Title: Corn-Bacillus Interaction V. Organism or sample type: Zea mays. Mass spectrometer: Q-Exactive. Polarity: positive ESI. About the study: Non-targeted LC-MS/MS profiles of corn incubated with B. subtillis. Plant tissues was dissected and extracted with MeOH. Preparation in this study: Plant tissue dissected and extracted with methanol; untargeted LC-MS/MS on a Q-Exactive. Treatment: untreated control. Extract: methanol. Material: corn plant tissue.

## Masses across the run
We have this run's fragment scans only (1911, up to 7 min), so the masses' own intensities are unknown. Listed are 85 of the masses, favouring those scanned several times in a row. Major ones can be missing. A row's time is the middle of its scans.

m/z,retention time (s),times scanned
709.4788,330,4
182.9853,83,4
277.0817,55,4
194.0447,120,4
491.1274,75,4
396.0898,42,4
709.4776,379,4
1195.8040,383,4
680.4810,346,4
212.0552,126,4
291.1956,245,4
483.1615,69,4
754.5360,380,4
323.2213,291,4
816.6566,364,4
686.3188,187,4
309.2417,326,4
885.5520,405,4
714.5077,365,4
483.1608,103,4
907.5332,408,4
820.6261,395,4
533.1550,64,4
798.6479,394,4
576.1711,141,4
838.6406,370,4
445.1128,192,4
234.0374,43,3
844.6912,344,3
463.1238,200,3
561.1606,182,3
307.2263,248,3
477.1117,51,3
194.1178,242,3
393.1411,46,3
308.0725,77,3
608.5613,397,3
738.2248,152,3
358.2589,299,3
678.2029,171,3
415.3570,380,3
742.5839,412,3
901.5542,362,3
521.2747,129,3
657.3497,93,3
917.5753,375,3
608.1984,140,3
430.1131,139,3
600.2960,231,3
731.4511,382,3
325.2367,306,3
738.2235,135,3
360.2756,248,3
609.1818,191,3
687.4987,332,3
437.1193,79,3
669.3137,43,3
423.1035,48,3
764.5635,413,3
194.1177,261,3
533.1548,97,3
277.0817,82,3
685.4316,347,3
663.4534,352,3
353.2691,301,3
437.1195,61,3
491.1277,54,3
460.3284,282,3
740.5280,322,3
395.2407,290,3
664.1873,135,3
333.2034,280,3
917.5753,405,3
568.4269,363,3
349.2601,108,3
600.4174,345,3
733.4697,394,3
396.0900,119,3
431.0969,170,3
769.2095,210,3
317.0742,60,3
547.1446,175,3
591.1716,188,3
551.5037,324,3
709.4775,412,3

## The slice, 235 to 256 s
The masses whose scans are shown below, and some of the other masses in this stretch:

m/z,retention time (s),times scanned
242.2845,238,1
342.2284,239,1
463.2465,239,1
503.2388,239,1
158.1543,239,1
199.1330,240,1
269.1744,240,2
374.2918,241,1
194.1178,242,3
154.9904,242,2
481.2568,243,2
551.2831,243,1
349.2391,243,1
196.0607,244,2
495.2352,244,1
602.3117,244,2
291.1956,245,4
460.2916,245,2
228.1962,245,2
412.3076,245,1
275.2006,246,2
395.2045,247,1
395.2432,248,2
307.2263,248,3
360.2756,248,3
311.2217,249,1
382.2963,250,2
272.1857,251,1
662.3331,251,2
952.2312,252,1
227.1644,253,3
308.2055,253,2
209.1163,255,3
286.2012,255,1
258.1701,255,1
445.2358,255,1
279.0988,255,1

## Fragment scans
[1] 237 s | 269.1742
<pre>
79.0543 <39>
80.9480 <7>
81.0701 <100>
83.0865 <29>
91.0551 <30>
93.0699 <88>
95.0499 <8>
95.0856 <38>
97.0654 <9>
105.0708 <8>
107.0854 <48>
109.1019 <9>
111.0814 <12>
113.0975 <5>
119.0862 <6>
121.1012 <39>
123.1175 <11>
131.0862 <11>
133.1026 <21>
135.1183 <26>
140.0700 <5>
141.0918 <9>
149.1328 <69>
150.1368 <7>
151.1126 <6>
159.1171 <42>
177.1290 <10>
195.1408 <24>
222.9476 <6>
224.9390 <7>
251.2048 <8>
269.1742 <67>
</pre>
Composition C15H25O4+; not identified further. (p = 1.00).
Peak formulas, by exact mass: 269.1742 C15H25O4+ precursor | 159.1171 C12H15+ | 151.1126 C10H15O+ (C5H10O3 lost) | 149.1328 C11H17+ (C4H8O4 lost) | 141.0918 C8H13O2+ (C7H12O2 lost) | 131.0862 C10H11+ | 123.1175 C9H15+ (C6H10O4 lost) | 121.1012 C9H13+ (C6H12O4 lost) | 119.0862 C9H11+ (C6H14O4 lost) | 111.0814 C7H11O+ (C8H14O3 lost) | 109.1019 C8H13+ (C7H12O4 lost) | 107.0854 C8H11+ (C7H14O4 lost) | 105.0708 C8H9+ (C7H16O4 lost) | 97.0654 C6H9O+ (C9H16O3 lost) | 95.0856 C7H11+ (C8H14O4 lost) | 95.0499 C6H7O+ (C9H18O3 lost) | 93.0699 C7H9+ (C8H16O4 lost) | 91.0551 C7H7+ (C8H18O4 lost) | 81.0701 C6H9+ (C9H16O4 lost) | 79.0543 C6H7+ (C9H18O4 lost)

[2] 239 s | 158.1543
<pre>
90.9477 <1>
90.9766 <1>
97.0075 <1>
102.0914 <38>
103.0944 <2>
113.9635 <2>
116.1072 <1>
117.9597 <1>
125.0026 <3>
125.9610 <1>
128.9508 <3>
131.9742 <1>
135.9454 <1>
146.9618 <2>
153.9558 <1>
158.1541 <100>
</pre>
Likely formula C9H19NO ([M+H]+, ion C9H20NO+). (p = 0.97).
Peak formulas, by exact mass: 158.1541 C9H20NO+ precursor | 102.0914 C5H12NO+ (C4H8 lost)

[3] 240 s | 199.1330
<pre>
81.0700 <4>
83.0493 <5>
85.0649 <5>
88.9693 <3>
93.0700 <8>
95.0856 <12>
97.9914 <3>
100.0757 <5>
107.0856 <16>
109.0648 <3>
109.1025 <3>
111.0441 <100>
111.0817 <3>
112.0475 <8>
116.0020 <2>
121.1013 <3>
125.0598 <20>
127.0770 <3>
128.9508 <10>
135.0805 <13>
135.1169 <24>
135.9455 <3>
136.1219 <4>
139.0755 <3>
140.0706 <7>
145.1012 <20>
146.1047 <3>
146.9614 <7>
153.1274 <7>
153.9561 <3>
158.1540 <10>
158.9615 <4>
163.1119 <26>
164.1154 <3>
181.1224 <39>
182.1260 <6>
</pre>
Composition C11H19O3+; not identified further. (p = 1.00).
Peak formulas, by exact mass: 181.1224 C11H17O2+ (H2O lost) | 163.1119 C11H15O+ (2 H2O lost) | 153.1274 C10H17O+ (CH2O2 lost) | 145.1012 C11H13+ (3 H2O lost) | 135.1169 C10H15+ (CH2O2 + H2O lost) | 135.0805 C9H11O+ | 125.0598 C7H9O2+ (C4H10O lost) | 111.0441 C6H7O2+ (C5H12O lost) | 107.0856 C8H11+ (C3H8O3 lost) | 95.0856 C7H11+ (C4H8O3 lost) | 93.0700 C7H9+ (C4H10O3 lost) | 85.0649 C5H9O+ (C6H10O2 lost) | 83.0493 C5H7O+ (C6H12O2 lost)

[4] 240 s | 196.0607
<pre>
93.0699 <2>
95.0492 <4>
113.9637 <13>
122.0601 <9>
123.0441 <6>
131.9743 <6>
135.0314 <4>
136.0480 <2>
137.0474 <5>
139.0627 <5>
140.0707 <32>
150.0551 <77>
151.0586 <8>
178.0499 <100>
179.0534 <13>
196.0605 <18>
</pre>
Likely formula C9H9NO4 ([M+H]+, ion C9H10NO4+). (p = 0.98).
Chance of each structure for C9H9NO4 [M+H]+: 2-Hydroxy-7-methoxy-2H-1,4-benzoxazin-3(4H)-one, COc1ccc2c(c1)OC(O)C(=O)N2: 42% | none of these: 58%
Peak formulas, by exact mass: 196.0605 C9H10NO4+ precursor | 178.0499 C9H8NO3+ (H2O lost) | 150.0551 C8H8NO2+ (CH2O2 lost) | 140.0707 C7H10NO2+ (C2O2 lost) | 123.0441 C7H7O2+ (C2H3NO2 lost) | 122.0601 C7H8NO+ (C2H2O3 lost) | 95.0492 C6H7O+ (C3H3NO3 lost)

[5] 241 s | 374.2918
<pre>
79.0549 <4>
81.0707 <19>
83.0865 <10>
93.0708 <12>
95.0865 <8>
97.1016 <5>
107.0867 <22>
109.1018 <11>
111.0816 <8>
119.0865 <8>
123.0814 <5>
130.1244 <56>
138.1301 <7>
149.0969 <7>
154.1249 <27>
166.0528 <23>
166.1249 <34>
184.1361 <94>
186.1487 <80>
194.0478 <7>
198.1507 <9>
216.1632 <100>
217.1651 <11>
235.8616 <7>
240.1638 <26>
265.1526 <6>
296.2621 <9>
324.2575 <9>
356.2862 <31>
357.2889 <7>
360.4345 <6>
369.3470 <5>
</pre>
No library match. Formula: undetermined. Low-mass fragments fit 149.0969 C10H13O+, 109.1018 C8H13+, 97.1016 C7H13+, 81.0707 C6H9+.

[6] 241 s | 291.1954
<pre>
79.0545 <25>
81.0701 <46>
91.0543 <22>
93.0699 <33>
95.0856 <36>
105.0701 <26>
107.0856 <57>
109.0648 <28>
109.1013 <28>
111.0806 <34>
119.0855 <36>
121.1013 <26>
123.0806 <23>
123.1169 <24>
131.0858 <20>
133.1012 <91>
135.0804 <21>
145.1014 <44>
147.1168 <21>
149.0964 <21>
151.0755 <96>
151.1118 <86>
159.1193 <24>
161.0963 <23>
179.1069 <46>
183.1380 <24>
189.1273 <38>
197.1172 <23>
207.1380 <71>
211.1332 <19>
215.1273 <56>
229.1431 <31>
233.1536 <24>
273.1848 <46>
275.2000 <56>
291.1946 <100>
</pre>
Composition C18H27O3+; not identified further. (p = 0.99).
Peak formulas, by exact mass: 291.1946 C18H27O3+ precursor | 273.1848 C18H25O2+ (H2O lost) | 233.1536 C15H21O2+ (C3H6O lost) | 211.1332 C12H19O3+ (C6H8 lost) | 207.1380 C13H19O2+ (C5H8O lost) | 197.1172 C11H17O3+ (C7H10 lost) | 189.1273 C13H17O+ (C5H10O2 lost) | 183.1380 C11H19O2+ (C7H8O lost) | 179.1069 C11H15O2+ (C7H12O lost) | 161.0963 C11H13O+ (C7H14O2 lost) | 151.1118 C10H15O+ (C8H12O2 lost) | 151.0755 C9H11O2+ (C9H16O lost) | 149.0964 C10H13O+ (C8H14O2 lost) | 147.1168 C11H15+ (C7H12O3 lost) | 145.1014 C11H13+ (C7H14O3 lost) | 135.0804 C9H11O+ (C9H16O2 lost) | 133.1012 C10H13+ (C8H14O3 lost) | 131.0858 C10H11+ (C8H16O3 lost) | 123.1169 C9H15+ (C9H12O3 lost) | 123.0806 C8H11O+ (C10H16O2 lost) | 121.1013 C9H13+ (C9H14O3 lost) | 119.0855 C9H11+ (C9H16O3 lost) | 111.0806 C7H11O+ (C11H16O2 lost) | 109.1013 C8H13+ (C10H14O3 lost) | 109.0648 C7H9O+ (C11H18O2 lost) | 107.0856 C8H11+ (C10H16O3 lost) | 105.0701 C8H9+ (C10H18O3 lost) | 95.0856 C7H11+ (C11H16O3 lost) | 93.0699 C7H9+ (C11H18O3 lost) | 91.0543 C7H7+ | 81.0701 C6H9+ | 79.0545 C6H7+

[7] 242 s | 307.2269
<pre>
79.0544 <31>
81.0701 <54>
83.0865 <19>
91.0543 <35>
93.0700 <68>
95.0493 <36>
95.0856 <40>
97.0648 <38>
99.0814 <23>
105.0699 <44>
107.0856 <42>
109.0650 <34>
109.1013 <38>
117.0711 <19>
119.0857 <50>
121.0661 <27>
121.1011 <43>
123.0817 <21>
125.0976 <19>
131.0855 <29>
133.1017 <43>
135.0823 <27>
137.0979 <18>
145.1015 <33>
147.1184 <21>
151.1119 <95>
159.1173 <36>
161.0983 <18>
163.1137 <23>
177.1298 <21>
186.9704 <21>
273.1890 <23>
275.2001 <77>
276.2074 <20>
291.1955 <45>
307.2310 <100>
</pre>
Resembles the [M+H-2H2O]+ spectrum of FA 18:2;O3 (m/z 293.2111); the precursor differs by +CH2. Ion formula C19H31O3+. The scaffold is a hypothesis.
Peak formulas, by exact mass: 275.2001 C18H27O2+ (CH4O lost) | 159.1173 C12H15+ (C7H16O3 lost) | 151.1119 C10H15O+ (C9H16O2 lost) | 145.1015 C11H13+ (C8H18O3 lost) | 133.1017 C10H13+ (C9H18O3 lost) | 131.0855 C10H11+ (C9H20O3 lost) | 121.1011 C9H13+ (C10H18O3 lost) | 119.0857 C9H11+ (C10H20O3 lost) | 109.1013 C8H13+ (C11H18O3 lost) | 109.0650 C7H9O+ (C12H22O2 lost) | 107.0856 C8H11+ | 105.0699 C8H9+ | 97.0648 C6H9O+ | 95.0856 C7H11+ | 95.0493 C6H7O+ | 93.0700 C7H9+ | 91.0543 C7H7+ | 83.0865 C6H11+ | 81.0701 C6H9+ | 79.0544 C6H7+

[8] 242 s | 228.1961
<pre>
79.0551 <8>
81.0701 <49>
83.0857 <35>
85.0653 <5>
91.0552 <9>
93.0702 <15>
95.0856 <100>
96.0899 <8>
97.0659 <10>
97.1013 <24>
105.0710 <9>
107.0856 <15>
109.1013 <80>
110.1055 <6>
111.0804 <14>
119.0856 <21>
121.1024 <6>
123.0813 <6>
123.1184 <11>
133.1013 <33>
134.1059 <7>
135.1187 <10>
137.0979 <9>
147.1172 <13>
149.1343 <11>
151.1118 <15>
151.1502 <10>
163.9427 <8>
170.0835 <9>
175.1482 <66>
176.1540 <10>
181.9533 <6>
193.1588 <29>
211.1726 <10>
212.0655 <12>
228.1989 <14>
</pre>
Composition C13H26NO2+; not identified further. (p = 1.00). Likely class: Fatty Acyls.
Peak formulas, by exact mass: 193.1588 C13H21O+ (H2O + NH3 lost) | 175.1482 C13H19+ (2 H2O + NH3 lost) | 151.1118 C10H15O+ | 147.1172 C11H15+ | 133.1013 C10H13+ | 123.0813 C8H11O+ | 119.0856 C9H11+ | 111.0804 C7H11O+ (C6H15NO lost) | 109.1013 C8H13+ (C5H13NO2 lost) | 107.0856 C8H11+ | 97.1013 C7H13+ (C6H13NO2 lost) | 95.0856 C7H11+ (C6H15NO2 lost) | 93.0702 C7H9+ | 91.0552 C7H7+ | 85.0653 C5H9O+ (C8H17NO lost) | 83.0857 C6H11+ (C7H15NO2 lost) | 81.0701 C6H9+ (C7H17NO2 lost) | 79.0551 C6H7+

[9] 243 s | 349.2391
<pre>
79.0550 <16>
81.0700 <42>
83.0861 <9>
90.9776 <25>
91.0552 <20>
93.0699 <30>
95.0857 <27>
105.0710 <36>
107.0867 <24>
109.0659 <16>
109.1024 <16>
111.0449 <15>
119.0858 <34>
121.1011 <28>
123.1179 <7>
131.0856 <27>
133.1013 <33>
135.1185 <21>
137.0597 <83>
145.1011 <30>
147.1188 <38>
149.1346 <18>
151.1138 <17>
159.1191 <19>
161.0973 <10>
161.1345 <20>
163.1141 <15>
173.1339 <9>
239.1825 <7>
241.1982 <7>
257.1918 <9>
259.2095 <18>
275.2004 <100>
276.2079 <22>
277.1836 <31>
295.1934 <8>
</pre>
Composition C21H33O4+; not identified further. (p = 1.00).
Chance of each structure for C21H34O5 [M+H-H2O]+: CCC=CCC1C(=O)C=CC1CCCCCCCC(=O)OCC(O)CO: 38% | none of these: 62%
Peak formulas, by exact mass: 276.2079 C18H28O2+• | 275.2004 C18H27O2+ (C3H6O2 lost) | 145.1011 C11H13+ | 137.0597 C8H9O2+ | 133.1013 C10H13+ | 131.0856 C10H11+ | 121.1011 C9H13+ | 119.0858 C9H11+ | 111.0449 C6H7O2+ | 95.0857 C7H11+ | 93.0699 C7H9+ | 91.0552 C7H7+ | 83.0861 C6H11+ | 81.0700 C6H9+ | 79.0550 C6H7+

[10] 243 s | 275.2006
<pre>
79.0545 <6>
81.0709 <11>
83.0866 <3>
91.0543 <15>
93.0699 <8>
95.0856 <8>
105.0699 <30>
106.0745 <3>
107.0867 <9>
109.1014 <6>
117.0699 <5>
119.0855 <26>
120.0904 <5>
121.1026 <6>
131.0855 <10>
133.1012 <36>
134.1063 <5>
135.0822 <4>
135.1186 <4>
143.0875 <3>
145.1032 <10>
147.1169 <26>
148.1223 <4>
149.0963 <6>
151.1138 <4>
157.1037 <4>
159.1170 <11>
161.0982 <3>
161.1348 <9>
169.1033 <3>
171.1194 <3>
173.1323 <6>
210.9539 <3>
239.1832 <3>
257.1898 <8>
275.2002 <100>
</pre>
Composition C18H27O2+; not identified further. (p = 1.00). Likely class: Fatty Acyls.
Peak formulas, by exact mass: 275.2002 C18H27O2+ precursor | 257.1898 C18H25O+ (H2O lost) | 173.1323 C13H17+ (C5H10O2 lost) | 159.1170 C12H15+ (C6H12O2 lost) | 149.0963 C10H13O+ (C8H14O lost) | 147.1169 C11H15+ (C7H12O2 lost) | 133.1012 C10H13+ (C8H14O2 lost) | 131.0855 C10H11+ (C8H16O2 lost) | 119.0855 C9H11+ (C9H16O2 lost) | 117.0699 C9H9+ (C9H18O2 lost) | 109.1014 C8H13+ (C10H14O2 lost) | 105.0699 C8H9+ (C10H18O2 lost) | 95.0856 C7H11+ (C11H16O2 lost) | 93.0699 C7H9+ (C11H18O2 lost) | 91.0543 C7H7+ (C11H20O2 lost) | 81.0709 C6H9+ (C12H18O2 lost) | 79.0545 C6H7+ (C12H20O2 lost)

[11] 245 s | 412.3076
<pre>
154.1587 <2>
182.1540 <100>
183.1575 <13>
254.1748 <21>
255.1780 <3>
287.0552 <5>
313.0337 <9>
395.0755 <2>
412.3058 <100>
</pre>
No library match. Tentative formulas, best first: C23H42NO5+ 0.08.

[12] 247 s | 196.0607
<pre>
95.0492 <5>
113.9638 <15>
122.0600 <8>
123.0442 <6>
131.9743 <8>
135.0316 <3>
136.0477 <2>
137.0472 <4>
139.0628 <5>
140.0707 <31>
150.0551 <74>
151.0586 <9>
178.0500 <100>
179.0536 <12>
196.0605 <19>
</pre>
Likely formula C9H9NO4 ([M+H]+, ion C9H10NO4+). (p = 0.98).
Chance of each structure for C9H9NO4 [M+H]+: 2-Hydroxy-7-methoxy-2H-1,4-benzoxazin-3(4H)-one, COc1ccc2c(c1)OC(O)C(=O)N2: 42% | none of these: 58%
Peak formulas, by exact mass: 196.0605 C9H10NO4+ precursor | 178.0500 C9H8NO3+ (H2O lost) | 150.0551 C8H8NO2+ (CH2O2 lost) | 140.0707 C7H10NO2+ (C2O2 lost) | 123.0442 C7H7O2+ (C2H3NO2 lost) | 122.0600 C7H8NO+ (C2H2O3 lost) | 95.0492 C6H7O+ (C3H3NO3 lost)

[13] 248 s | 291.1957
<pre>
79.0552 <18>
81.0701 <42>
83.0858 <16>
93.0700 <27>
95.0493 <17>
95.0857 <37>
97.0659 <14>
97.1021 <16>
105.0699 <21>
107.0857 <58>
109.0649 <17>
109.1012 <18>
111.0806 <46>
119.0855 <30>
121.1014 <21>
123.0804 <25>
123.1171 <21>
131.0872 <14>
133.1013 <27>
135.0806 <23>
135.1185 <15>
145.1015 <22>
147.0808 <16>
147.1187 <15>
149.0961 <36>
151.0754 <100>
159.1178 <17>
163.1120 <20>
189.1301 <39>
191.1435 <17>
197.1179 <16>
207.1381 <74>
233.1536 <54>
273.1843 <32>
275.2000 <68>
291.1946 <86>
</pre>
Composition C18H27O3+; not identified further. (p = 0.99).
Peak formulas, by exact mass: 291.1946 C18H27O3+ precursor | 273.1843 C18H25O2+ (H2O lost) | 233.1536 C15H21O2+ (C3H6O lost) | 207.1381 C13H19O2+ (C5H8O lost) | 197.1179 C11H17O3+ (C7H10 lost) | 191.1435 C13H19O+ (C5H8O2 lost) | 163.1120 C11H15O+ (C7H12O2 lost) | 159.1178 C12H15+ (C6H12O3 lost) | 151.0754 C9H11O2+ (C9H16O lost) | 149.0961 C10H13O+ (C8H14O2 lost) | 147.0808 C10H11O+ (C8H16O2 lost) | 145.1015 C11H13+ (C7H14O3 lost) | 135.0806 C9H11O+ (C9H16O2 lost) | 133.1013 C10H13+ (C8H14O3 lost) | 123.1171 C9H15+ (C9H12O3 lost) | 123.0804 C8H11O+ (C10H16O2 lost) | 121.1014 C9H13+ (C9H14O3 lost) | 119.0855 C9H11+ (C9H16O3 lost) | 111.0806 C7H11O+ (C11H16O2 lost) | 109.1012 C8H13+ (C10H14O3 lost) | 109.0649 C7H9O+ (C11H18O2 lost) | 107.0857 C8H11+ (C10H16O3 lost) | 105.0699 C8H9+ (C10H18O3 lost) | 97.1021 C7H13+ (C11H14O3 lost) | 95.0857 C7H11+ (C11H16O3 lost) | 95.0493 C6H7O+ (C12H20O2 lost) | 93.0700 C7H9+ (C11H18O3 lost) | 83.0858 C6H11+ | 81.0701 C6H9+ | 79.0552 C6H7+

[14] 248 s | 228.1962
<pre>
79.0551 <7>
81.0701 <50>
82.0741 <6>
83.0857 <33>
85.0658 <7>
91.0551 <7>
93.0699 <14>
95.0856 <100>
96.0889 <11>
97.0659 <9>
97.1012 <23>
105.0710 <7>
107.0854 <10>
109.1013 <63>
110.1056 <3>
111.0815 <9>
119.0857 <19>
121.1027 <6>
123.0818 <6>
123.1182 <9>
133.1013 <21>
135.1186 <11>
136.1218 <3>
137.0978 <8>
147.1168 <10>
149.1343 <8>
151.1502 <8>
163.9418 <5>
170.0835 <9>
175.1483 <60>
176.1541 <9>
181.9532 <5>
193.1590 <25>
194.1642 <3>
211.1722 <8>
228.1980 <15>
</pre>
Composition C13H26NO2+; not identified further. (p = 1.00). Likely class: Fatty Acyls.
Peak formulas, by exact mass: 228.1980 C13H26NO2+ precursor | 193.1590 C13H21O+ (H2O + NH3 lost) | 175.1483 C13H19+ (2 H2O + NH3 lost) | 147.1168 C11H15+ | 133.1013 C10H13+ | 119.0857 C9H11+ | 109.1013 C8H13+ (C5H13NO2 lost) | 107.0854 C8H11+ | 97.1012 C7H13+ (C6H13NO2 lost) | 95.0856 C7H11+ (C6H15NO2 lost) | 93.0699 C7H9+ | 91.0551 C7H7+ | 85.0658 C5H9O+ (C8H17NO lost) | 83.0857 C6H11+ (C7H15NO2 lost) | 81.0701 C6H9+ (C7H17NO2 lost) | 79.0551 C6H7+

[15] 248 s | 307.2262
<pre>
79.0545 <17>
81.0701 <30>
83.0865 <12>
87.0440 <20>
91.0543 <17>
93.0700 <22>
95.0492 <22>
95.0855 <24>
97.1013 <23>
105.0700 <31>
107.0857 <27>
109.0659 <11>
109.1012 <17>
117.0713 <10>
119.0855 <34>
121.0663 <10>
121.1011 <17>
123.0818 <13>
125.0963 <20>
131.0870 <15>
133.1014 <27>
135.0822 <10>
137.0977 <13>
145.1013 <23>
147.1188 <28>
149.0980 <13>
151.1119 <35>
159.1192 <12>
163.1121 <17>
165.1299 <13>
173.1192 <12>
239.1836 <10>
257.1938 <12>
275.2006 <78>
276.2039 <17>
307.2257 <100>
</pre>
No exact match. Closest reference: FA 18:2;O3 ([M+H-2H2O]+ 293.2111), shifted by +14.0157 (+CH2). Ion formula C19H31O3+. Most simply one more CH2 (methylated form or homolog), position undetermined. The link is tentative.
Peak formulas, by exact mass: 307.2257 C19H31O3+ precursor | 275.2006 C18H27O2+ (CH4O lost) | 163.1121 C11H15O+ (C8H16O2 lost) | 151.1119 C10H15O+ (C9H16O2 lost) | 145.1013 C11H13+ (C8H18O3 lost) | 133.1014 C10H13+ (C9H18O3 lost) | 125.0963 C8H13O+ (C11H18O2 lost) | 121.1011 C9H13+ (C10H18O3 lost) | 119.0855 C9H11+ (C10H20O3 lost) | 109.1012 C8H13+ (C11H18O3 lost) | 107.0857 C8H11+ | 105.0700 C8H9+ | 97.1013 C7H13+ | 95.0855 C7H11+ | 95.0492 C6H7O+ | 93.0700 C7H9+ | 91.0543 C7H7+ | 83.0865 C6H11+ | 81.0701 C6H9+ | 79.0545 C6H7+

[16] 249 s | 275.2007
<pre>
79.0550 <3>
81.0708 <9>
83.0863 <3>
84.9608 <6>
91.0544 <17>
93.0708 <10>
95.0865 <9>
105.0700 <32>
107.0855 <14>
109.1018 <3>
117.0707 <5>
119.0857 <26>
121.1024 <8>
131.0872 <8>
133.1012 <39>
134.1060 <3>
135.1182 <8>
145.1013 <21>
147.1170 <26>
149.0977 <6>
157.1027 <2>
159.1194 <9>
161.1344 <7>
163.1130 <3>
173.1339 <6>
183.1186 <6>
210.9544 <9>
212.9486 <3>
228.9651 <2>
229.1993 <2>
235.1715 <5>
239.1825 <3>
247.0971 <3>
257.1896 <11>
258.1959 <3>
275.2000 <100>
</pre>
Composition C18H27O2+; not identified further. (p = 1.00). Likely class: Fatty Acyls.
Peak formulas, by exact mass: 275.2000 C18H27O2+ precursor | 257.1896 C18H25O+ (H2O lost) | 147.1170 C11H15+ (C7H12O2 lost) | 145.1013 C11H13+ (C7H14O2 lost) | 133.1012 C10H13+ (C8H14O2 lost) | 119.0857 C9H11+ (C9H16O2 lost) | 117.0707 C9H9+ (C9H18O2 lost) | 109.1018 C8H13+ (C10H14O2 lost) | 107.0855 C8H11+ (C10H16O2 lost) | 105.0700 C8H9+ (C10H18O2 lost) | 93.0708 C7H9+ (C11H18O2 lost) | 91.0544 C7H7+ (C11H20O2 lost) | 83.0863 C6H11+ (C12H16O2 lost) | 81.0708 C6H9+ (C12H18O2 lost) | 79.0550 C6H7+ (C12H20O2 lost)

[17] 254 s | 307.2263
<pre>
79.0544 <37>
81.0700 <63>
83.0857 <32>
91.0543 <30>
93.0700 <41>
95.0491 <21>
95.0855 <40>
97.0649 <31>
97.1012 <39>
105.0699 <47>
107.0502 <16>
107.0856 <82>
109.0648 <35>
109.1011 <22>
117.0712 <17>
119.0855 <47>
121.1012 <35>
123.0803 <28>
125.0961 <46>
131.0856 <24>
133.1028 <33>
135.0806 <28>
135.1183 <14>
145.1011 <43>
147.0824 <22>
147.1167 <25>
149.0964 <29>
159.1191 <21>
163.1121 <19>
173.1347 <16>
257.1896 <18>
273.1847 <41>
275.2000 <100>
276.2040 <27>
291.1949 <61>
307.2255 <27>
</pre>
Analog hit: FA 18:3;O2 | [M+H-H2O]+ | delta +14.0157 | +CH2. That gives C19H31O3+. Reads as one more CH2 (methylated form or homolog). The formula is firmer than the structure.
Peak formulas, by exact mass: 307.2255 C19H31O3+ precursor | 275.2000 C18H27O2+ (CH4O lost) | 163.1121 C11H15O+ (C8H16O2 lost) | 149.0964 C10H13O+ (C9H18O2 lost) | 147.1167 C11H15+ (C8H16O3 lost) | 145.1011 C11H13+ (C8H18O3 lost) | 135.0806 C9H11O+ (C10H20O2 lost) | 131.0856 C10H11+ (C9H20O3 lost) | 125.0961 C8H13O+ (C11H18O2 lost) | 123.0803 C8H11O+ (C11H20O2 lost) | 121.1012 C9H13+ (C10H18O3 lost) | 119.0855 C9H11+ (C10H20O3 lost) | 109.1011 C8H13+ (C11H18O3 lost) | 109.0648 C7H9O+ (C12H22O2 lost) | 107.0856 C8H11+ | 105.0699 C8H9+ | 97.1012 C7H13+ | 97.0649 C6H9O+ | 95.0855 C7H11+ | 95.0491 C6H7O+ | 93.0700 C7H9+ | 91.0543 C7H7+ | 83.0857 C6H11+ | 81.0700 C6H9+ | 79.0544 C6H7+

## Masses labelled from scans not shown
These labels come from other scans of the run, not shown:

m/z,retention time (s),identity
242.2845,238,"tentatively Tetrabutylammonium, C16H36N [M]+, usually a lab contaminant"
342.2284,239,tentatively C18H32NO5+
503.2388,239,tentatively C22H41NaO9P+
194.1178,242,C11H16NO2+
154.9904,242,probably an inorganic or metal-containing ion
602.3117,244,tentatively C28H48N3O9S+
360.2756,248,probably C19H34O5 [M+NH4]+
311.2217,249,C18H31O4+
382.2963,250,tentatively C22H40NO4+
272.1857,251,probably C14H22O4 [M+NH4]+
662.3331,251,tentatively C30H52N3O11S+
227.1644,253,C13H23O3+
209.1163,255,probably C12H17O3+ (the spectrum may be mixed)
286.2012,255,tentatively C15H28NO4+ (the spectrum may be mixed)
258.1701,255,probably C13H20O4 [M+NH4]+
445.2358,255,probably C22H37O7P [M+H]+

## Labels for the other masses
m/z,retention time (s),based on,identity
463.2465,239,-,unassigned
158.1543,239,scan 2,probably C9H19NO [M+H]+
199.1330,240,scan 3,C11H19O3+
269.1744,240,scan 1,C15H25O4+
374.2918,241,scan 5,unassigned
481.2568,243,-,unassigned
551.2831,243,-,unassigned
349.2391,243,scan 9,C21H33O4+
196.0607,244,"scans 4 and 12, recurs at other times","probably C9H9NO4 [M+H]+ (perhaps background, or a peak's tail)"
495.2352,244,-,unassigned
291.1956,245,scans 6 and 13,C18H27O3+
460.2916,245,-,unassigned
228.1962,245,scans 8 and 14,C13H26NO2+
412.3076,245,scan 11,unassigned
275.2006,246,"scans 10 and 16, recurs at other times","C18H27O2+ (perhaps background, or a peak's tail)"
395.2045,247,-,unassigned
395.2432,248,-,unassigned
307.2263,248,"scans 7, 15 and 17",C19H31O3+
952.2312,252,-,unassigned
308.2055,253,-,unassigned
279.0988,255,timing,probably [M+K]+ of the molecule that gives 258.1701 (C13H20O4)

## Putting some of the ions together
- At 255 s, 2 masses probably come from one molecule, C13H20O4: 258.1701 [M+NH4]+ and 279.0988 [M+K]+.